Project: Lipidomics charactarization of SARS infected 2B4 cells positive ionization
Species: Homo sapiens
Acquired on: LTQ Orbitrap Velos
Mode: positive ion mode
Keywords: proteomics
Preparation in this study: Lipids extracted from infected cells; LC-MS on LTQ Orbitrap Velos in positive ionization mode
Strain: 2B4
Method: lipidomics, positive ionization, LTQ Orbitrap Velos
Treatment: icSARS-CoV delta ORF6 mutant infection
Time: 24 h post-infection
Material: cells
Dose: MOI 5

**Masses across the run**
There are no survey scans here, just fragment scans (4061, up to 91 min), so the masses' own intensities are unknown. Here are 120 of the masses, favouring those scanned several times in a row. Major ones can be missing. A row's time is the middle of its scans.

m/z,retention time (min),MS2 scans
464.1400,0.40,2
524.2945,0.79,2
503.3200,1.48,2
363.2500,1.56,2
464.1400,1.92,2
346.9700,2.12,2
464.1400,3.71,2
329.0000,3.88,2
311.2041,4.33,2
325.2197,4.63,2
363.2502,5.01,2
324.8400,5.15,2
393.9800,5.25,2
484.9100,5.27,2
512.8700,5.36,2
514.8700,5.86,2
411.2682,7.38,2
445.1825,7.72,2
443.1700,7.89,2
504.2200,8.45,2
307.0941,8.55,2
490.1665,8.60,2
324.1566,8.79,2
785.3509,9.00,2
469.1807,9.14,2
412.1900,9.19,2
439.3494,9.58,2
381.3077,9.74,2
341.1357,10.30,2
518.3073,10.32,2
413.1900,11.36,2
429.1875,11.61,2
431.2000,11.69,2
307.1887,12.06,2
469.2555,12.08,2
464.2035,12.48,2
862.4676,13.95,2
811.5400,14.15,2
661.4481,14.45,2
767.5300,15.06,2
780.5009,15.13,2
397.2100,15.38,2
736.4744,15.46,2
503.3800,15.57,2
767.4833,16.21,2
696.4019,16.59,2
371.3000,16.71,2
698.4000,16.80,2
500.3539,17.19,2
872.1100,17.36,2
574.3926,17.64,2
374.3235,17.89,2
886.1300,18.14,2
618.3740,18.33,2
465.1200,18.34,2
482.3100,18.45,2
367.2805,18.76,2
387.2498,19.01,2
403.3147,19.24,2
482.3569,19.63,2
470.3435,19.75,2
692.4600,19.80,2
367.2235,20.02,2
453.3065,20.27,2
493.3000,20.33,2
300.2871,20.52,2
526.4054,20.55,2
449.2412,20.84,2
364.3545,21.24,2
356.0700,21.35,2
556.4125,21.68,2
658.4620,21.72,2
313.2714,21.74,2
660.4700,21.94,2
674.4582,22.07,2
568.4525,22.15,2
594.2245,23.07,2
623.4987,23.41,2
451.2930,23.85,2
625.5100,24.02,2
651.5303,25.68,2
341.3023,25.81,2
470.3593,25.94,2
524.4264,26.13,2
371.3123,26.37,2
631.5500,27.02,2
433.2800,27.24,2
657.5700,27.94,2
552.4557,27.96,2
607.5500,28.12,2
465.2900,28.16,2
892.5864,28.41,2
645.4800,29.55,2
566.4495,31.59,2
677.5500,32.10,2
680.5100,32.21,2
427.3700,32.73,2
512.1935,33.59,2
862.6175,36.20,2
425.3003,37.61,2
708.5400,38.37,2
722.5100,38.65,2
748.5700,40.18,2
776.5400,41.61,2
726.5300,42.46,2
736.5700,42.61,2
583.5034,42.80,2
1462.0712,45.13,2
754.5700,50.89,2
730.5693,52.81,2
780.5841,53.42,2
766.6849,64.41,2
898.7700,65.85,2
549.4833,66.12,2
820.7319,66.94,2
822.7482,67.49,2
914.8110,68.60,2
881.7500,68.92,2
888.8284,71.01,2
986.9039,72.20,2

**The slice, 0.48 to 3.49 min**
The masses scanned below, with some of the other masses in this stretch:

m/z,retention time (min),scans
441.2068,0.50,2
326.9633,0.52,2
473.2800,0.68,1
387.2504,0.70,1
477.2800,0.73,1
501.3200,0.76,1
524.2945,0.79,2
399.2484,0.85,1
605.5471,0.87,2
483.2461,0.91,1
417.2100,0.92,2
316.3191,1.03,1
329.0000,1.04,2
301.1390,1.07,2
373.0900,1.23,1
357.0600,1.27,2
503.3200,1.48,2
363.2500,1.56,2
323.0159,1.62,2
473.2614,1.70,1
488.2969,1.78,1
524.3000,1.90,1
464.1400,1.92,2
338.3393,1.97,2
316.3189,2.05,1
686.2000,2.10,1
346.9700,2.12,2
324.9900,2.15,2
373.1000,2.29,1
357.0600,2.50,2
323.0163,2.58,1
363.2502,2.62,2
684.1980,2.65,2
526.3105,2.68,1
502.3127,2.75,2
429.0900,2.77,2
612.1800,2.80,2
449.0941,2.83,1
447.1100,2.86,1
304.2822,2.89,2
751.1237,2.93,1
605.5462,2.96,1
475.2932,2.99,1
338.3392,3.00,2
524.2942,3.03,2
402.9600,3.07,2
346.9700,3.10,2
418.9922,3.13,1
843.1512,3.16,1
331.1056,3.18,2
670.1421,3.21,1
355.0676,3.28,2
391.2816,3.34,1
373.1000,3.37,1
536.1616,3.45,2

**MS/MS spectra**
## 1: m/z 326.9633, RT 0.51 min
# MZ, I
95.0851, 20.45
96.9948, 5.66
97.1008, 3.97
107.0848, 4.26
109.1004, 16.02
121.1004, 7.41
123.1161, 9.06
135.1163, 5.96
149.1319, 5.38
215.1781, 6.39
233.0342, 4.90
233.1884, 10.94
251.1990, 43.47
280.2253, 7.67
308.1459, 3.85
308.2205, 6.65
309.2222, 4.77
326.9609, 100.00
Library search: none. No confident formula. Fragments with one fitting formula: 123.1161 C9H15+, 121.1004 C9H13+, 109.1004 C8H13+, 107.0848 C8H11+, 97.1008 C7H13+, 95.0851 C7H11+.

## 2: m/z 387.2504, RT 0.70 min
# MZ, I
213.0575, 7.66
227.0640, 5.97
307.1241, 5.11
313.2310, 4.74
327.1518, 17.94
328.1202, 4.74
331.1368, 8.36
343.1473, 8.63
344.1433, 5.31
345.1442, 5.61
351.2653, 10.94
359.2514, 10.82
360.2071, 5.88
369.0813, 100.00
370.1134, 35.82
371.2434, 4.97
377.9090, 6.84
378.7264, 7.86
Composition C24H35O4+; not identified further. A better scan would help confirm this. Some main peaks are unassigned, so the spectrum may be mixed.

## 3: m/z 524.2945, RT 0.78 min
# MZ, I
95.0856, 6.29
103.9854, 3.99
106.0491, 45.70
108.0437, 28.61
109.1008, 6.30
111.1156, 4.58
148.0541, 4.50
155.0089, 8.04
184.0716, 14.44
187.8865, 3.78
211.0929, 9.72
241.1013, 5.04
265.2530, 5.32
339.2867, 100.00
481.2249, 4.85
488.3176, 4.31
Lipid LPS 18:1 (C24H46NO9P, [M+H]+); chains and positions are not fixed. Estimated probability 0.95.
Peak assignments: 95.0856 C7H11+; 106.0491 C3H8NO3+; 108.0437 C6H6NO+; 109.1008 C8H13+; 111.1156 C8H15+; 155.0089 C3H8O5P+; 184.0716 C5H15NO4P+; 339.2867 C21H39O3+

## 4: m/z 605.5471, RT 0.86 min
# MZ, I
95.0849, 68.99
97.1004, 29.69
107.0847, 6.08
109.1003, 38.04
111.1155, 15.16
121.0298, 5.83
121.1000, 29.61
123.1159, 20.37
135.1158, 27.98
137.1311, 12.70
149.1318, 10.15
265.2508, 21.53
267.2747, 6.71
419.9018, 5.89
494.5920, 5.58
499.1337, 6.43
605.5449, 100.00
C39H73O4+; most likely C39H74O5 as [M+H-H2O]+. No structure assigned. Estimated probability 0.91. Likely class: Glycerolipids.
Peak assignments: 95.0849 C7H11+; 97.1004 C7H13+; 107.0847 C8H11+; 109.1003 C8H13+; 111.1155 C8H15+; 121.1000 C9H13+; 123.1159 C9H15+; 135.1158 C10H15+; 137.1311 C10H17+; 149.1318 C11H17+; 265.2508 C18H33O+; 605.5449 C39H73O4+ (precursor)

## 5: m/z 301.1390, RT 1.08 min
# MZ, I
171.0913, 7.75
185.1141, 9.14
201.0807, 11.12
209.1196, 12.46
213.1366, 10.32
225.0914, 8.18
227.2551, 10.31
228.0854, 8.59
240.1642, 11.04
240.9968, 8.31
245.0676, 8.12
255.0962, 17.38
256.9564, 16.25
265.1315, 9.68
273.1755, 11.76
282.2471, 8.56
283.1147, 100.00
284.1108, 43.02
Best ion formula, uncertain: C16H22NaO4+. A better scan would help confirm this. Some main peaks are unassigned, so the spectrum may be mixed.

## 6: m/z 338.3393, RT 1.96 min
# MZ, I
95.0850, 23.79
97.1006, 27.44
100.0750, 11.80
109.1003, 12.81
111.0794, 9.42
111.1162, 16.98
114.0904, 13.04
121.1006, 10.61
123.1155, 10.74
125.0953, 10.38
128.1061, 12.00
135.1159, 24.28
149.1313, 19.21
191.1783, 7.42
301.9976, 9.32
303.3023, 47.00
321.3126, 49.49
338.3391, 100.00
C22H44NO+; most likely C22H43NO as [M+H]+. No structure assigned. Estimated probability 0.96. Likely class: Fatty Acyls.
Peak assignments: 95.0850 C7H11+; 97.1006 C7H13+; 100.0750 C5H10NO+; 109.1003 C8H13+; 111.0794 C7H11O+; 111.1162 C8H15+; 114.0904 C6H12NO+; 121.1006 C9H13+; 123.1155 C9H15+; 125.0953 C8H13O+; 128.1061 C7H14NO+; 135.1159 C10H15+; 149.1313 C11H17+; 303.3023 C22H39+; 321.3126 C22H41O+; 338.3391 C22H44NO+ (precursor)

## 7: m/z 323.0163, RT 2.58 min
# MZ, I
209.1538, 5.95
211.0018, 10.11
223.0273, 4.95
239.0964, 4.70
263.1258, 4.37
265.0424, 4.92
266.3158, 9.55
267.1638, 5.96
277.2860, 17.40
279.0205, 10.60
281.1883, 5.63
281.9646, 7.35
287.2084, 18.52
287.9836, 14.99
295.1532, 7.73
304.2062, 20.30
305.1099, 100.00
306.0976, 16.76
Best ion formula, uncertain: C9H13N2O7P2+. A better scan would help confirm this. Some main peaks are unassigned, so the spectrum may be mixed.

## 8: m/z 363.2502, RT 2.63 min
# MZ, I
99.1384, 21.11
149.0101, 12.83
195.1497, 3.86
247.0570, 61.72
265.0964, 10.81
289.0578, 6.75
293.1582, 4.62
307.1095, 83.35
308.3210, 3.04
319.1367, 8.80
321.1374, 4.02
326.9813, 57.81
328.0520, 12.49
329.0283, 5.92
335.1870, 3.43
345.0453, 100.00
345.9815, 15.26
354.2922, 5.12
Best ion formula, uncertain: C22H35O4+. A better scan would help confirm this. Some main peaks are unassigned, so the spectrum may be mixed.

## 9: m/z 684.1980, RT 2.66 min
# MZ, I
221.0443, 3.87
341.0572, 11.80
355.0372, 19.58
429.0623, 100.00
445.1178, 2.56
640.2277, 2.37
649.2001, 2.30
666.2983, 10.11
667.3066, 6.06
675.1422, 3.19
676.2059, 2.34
Likely siloxane background ion. A better scan would help confirm this. Estimated probability 0.93.

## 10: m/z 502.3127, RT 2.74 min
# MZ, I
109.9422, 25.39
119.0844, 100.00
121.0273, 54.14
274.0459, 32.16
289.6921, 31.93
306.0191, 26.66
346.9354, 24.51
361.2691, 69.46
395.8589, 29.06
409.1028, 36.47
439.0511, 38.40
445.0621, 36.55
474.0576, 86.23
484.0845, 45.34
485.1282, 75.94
Best ion formula, uncertain: C29H44NO6+. A better scan would help confirm this.

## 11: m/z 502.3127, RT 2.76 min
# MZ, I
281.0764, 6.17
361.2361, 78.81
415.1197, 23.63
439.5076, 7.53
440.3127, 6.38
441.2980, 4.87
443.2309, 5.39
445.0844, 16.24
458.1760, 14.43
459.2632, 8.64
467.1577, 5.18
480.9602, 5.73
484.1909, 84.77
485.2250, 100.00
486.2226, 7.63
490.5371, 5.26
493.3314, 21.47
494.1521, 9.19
Best ion formula, uncertain: C29H44NO6+. A better scan would help confirm this. Some main peaks are unassigned, so the spectrum may be mixed.

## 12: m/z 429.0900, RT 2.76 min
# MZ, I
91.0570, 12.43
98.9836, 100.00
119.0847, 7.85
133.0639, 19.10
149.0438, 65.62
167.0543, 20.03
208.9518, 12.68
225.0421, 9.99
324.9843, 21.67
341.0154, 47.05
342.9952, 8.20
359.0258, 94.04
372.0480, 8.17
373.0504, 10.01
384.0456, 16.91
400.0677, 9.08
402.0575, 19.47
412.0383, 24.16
Likely siloxane background ion. Estimated probability 0.95.

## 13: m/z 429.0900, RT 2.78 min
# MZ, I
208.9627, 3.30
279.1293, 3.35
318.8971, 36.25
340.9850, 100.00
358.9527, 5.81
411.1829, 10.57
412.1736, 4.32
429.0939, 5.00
Likely inorganic or metal-containing ion. Estimated probability 0.80.

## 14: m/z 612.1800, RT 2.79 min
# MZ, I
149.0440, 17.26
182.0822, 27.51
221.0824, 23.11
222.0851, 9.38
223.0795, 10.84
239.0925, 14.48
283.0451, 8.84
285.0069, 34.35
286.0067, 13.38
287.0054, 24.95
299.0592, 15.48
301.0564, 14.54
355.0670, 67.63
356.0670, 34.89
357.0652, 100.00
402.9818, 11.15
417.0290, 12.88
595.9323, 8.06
Likely siloxane background ion. A better scan would help confirm this. Estimated probability 0.93.

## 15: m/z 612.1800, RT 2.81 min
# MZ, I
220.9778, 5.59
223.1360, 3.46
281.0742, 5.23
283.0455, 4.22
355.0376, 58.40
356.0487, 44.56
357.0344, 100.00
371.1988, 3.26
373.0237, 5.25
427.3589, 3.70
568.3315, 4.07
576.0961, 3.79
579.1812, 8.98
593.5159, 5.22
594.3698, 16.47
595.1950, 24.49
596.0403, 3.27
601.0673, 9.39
Likely siloxane background ion. A better scan would help confirm this. Estimated probability 0.93.

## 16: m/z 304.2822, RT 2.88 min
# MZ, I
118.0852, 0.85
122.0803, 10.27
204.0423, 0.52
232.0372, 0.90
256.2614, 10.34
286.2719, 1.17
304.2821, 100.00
Tentatively N,N-bis(2-hydroxyethyl)tridecan-1-amine oxide, CCCCCCCCCCCCC[N+]([O-])(CCO)CCO or a related isomer (C17H37NO3, [M+H]+). Estimated probability 0.52. Likely class: Organonitrogen compounds.
Peak assignments: 118.0852 C5H12NO2+; 122.0803 C4H12NO3+; 256.2614 C16H34NO+; 286.2719 C17H36NO2+; 304.2821 C17H38NO3+ (precursor)
Possible structures for C17H37NO3 [M+H]+ (probability): N,N-bis(2-hydroxyethyl)tridecan-1-amine oxide, CCCCCCCCCCCCC[N+]([O-])(CCO)CCO (39%); other (61%)

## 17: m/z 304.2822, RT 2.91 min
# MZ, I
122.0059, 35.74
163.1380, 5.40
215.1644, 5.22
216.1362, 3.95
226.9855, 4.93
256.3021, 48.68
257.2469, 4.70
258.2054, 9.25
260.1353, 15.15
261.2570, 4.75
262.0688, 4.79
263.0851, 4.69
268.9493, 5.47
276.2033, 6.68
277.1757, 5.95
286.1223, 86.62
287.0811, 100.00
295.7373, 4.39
Composition C17H38NO3+; not identified further. A better scan would help confirm this. Some main peaks are unassigned, so the spectrum may be mixed.

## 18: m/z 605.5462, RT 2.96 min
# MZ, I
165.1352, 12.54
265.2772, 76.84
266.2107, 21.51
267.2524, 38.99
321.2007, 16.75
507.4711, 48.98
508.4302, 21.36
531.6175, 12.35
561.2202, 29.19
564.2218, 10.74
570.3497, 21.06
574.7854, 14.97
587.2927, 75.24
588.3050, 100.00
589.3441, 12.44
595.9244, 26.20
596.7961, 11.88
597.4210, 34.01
Composition C39H73O4+; not identified further. A better scan would help confirm this. Some main peaks are unassigned, so the spectrum may be mixed.

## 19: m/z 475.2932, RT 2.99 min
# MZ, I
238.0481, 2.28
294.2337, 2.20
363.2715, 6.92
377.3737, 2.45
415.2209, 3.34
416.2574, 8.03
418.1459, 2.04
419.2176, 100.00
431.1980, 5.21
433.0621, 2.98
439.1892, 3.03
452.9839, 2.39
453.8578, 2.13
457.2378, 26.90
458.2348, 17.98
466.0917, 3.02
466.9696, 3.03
Best ion formula, uncertain: C28H44O4P+. A better scan would help confirm this. Some main peaks are unassigned, so the spectrum may be mixed.

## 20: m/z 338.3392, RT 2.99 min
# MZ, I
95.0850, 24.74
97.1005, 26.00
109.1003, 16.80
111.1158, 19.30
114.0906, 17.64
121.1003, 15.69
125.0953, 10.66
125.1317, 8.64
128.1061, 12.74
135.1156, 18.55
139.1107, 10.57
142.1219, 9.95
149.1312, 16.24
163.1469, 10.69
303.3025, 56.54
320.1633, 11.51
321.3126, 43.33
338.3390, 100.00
C22H44NO+; most likely C22H43NO as [M+H]+. No structure assigned. Estimated probability 0.96. Likely class: Fatty Acyls.
Peak assignments: 95.0850 C7H11+; 97.1005 C7H13+; 109.1003 C8H13+; 111.1158 C8H15+; 114.0906 C6H12NO+; 121.1003 C9H13+; 125.0953 C8H13O+; 125.1317 C9H17+; 128.1061 C7H14NO+; 135.1156 C10H15+; 139.1107 C9H15O+; 142.1219 C8H16NO+; 149.1312 C11H17+; 163.1469 C12H19+; 303.3025 C22H39+; 321.3126 C22H41O+; 338.3390 C22H44NO+ (precursor)

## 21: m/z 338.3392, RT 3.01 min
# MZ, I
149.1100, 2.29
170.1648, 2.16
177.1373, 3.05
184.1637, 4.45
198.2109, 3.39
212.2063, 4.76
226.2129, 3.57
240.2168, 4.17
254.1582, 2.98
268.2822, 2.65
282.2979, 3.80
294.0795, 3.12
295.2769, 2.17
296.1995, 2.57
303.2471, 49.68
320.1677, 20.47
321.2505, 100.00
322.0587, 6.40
Composition C22H44NO+; not identified further. A better scan would help confirm this. Some main peaks are unassigned, so the spectrum may be mixed.

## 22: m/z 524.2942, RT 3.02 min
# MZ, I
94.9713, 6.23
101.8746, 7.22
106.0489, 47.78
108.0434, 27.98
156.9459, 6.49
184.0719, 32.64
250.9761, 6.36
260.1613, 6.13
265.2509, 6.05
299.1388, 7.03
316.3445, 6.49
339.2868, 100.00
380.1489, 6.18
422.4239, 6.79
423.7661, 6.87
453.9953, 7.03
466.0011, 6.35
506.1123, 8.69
Probably LPS 18:1, C24H46NO9P, as [M+H]+. A better scan would help confirm this. Estimated probability 0.89.
Peak assignments: 106.0489 C3H8NO3+; 108.0434 C6H6NO+; 184.0719 C5H15NO4P+; 265.2509 C18H33O+; 339.2868 C21H39O3+

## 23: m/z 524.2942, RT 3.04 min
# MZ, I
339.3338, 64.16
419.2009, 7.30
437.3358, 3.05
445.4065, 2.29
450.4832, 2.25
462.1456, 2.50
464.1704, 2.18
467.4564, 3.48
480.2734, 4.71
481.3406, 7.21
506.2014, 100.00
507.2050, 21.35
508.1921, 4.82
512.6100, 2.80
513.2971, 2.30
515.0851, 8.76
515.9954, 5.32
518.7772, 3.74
Composition C24H47NO9P+; not identified further. A better scan would help confirm this. Some main peaks are unassigned, so the spectrum may be mixed.

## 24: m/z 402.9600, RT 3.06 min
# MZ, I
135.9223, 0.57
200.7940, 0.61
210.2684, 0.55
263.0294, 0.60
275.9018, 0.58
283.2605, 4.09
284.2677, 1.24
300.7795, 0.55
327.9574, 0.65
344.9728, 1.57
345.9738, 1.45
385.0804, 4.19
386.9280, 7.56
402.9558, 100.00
Likely inorganic or metal-containing ion. A better scan would help confirm this. Estimated probability 0.78.

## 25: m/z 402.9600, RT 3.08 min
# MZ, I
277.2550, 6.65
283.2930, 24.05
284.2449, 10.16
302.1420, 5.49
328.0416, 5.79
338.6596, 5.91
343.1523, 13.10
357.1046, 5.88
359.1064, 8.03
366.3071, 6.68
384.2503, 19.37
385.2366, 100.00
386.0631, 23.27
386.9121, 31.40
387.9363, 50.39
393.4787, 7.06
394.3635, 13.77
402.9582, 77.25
Likely inorganic or metal-containing ion. A better scan would help confirm this. Estimated probability 0.78.

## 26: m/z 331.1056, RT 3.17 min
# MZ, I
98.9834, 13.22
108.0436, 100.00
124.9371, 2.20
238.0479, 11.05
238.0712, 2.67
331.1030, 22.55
C20H15N2O3+; most likely C20H14N2O3 as [M+H]+. No structure assigned. Estimated probability 0.92.
Peak assignments: 108.0436 C6H6NO+; 238.0479 C14H8NO3+; 331.1030 C20H15N2O3+ (precursor)

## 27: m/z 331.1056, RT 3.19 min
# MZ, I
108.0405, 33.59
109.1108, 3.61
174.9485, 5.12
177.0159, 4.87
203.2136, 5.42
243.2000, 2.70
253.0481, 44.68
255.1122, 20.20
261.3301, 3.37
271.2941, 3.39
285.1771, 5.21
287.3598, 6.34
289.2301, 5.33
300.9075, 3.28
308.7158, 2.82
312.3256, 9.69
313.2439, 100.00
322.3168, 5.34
Best ion formula, uncertain: C20H15N2O3+. A better scan would help confirm this. Some main peaks are unassigned, so the spectrum may be mixed.

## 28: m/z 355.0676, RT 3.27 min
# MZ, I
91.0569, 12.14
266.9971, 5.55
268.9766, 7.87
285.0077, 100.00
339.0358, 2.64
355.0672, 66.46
Likely siloxane background ion. Estimated probability 0.95.

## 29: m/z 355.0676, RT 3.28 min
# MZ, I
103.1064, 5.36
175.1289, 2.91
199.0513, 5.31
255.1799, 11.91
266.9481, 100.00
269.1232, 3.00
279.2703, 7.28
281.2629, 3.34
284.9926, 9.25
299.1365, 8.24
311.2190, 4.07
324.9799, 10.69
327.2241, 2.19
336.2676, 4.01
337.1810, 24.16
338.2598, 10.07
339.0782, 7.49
Likely siloxane background ion. A better scan would help confirm this. Estimated probability 0.93.

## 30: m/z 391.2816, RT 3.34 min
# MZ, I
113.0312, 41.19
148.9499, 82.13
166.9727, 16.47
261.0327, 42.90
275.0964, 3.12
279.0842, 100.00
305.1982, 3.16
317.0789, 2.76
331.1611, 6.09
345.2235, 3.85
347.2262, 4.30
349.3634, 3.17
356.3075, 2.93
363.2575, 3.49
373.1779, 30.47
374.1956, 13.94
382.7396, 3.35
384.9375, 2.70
Best ion formula, uncertain: C24H39O4+. A better scan would help confirm this. Some main peaks are unassigned, so the spectrum may be mixed.

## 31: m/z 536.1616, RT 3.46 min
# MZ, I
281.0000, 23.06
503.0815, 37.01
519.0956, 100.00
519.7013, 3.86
Likely siloxane background ion. A better scan would help confirm this. Estimated probability 0.93.

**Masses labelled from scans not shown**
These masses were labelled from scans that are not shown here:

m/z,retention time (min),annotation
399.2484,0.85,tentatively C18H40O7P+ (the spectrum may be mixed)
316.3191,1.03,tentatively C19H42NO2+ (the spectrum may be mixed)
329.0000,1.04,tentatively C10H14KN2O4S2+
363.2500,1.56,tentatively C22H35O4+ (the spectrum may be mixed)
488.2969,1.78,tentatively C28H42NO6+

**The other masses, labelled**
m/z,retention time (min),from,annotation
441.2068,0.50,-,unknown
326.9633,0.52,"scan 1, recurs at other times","unknown (perhaps background, or a peak's tail)"
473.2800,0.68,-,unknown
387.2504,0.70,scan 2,probably C24H35O4+ (the spectrum may be mixed)
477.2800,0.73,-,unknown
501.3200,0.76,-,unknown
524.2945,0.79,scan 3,"LPS 18:1, C24H46NO9P [M+H]+"
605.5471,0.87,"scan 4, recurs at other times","probably C39H74O5 [M+H-H2O]+ (perhaps background, or a peak's tail)"
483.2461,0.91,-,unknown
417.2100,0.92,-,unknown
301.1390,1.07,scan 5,tentatively C16H22NaO4+ (the spectrum may be mixed)
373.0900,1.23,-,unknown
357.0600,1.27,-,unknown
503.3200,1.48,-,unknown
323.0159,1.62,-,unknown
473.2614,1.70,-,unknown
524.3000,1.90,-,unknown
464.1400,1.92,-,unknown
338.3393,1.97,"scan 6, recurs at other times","probably C22H43NO [M+H]+ (perhaps background, or a peak's tail)"
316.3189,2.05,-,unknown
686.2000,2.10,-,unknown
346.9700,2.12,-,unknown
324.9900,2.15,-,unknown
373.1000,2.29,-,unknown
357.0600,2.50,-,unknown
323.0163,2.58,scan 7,tentatively C9H13N2O7P2+ (the spectrum may be mixed)
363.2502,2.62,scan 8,tentatively C22H35O4+ (the spectrum may be mixed)
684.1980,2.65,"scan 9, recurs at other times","probably a siloxane background ion (perhaps background, or a peak's tail)"
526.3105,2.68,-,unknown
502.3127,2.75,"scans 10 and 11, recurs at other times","tentatively C29H44NO6+ (perhaps background, or a peak's tail)"
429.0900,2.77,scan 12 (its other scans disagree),probably a siloxane background ion
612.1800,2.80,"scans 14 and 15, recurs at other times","probably a siloxane background ion (perhaps background, or a peak's tail)"
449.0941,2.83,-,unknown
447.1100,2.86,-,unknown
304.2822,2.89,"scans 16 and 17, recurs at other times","tentatively N,N-bis(2-hydroxyethyl)tridecan-1-amine oxide or an isomer, C17H37NO3 [M+H]+, usually a lab contaminant (perhaps background, or a peak's tail)"
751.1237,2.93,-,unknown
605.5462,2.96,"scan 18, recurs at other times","probably C39H73O4+ (the spectrum may be mixed) (perhaps background, or a peak's tail)"
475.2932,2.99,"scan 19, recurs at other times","tentatively C28H44O4P+ (the spectrum may be mixed) (perhaps background, or a peak's tail)"
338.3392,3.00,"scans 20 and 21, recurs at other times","probably C22H43NO [M+H]+ (perhaps background, or a peak's tail)"
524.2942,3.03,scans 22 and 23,"likely LPS 18:1, C24H46NO9P [M+H]+"
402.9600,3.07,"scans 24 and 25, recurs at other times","probably an inorganic or metal-containing ion (perhaps background, or a peak's tail)"
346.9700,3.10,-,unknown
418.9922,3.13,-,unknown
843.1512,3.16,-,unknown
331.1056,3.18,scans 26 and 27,probably C20H14N2O3 [M+H]+
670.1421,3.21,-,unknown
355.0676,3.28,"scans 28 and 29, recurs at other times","probably a siloxane background ion (perhaps background, or a peak's tail)"
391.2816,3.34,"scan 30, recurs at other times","tentatively C24H39O4+ (the spectrum may be mixed) (perhaps background, or a peak's tail)"
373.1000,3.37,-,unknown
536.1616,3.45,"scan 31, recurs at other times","probably a siloxane background ion (perhaps background, or a peak's tail)"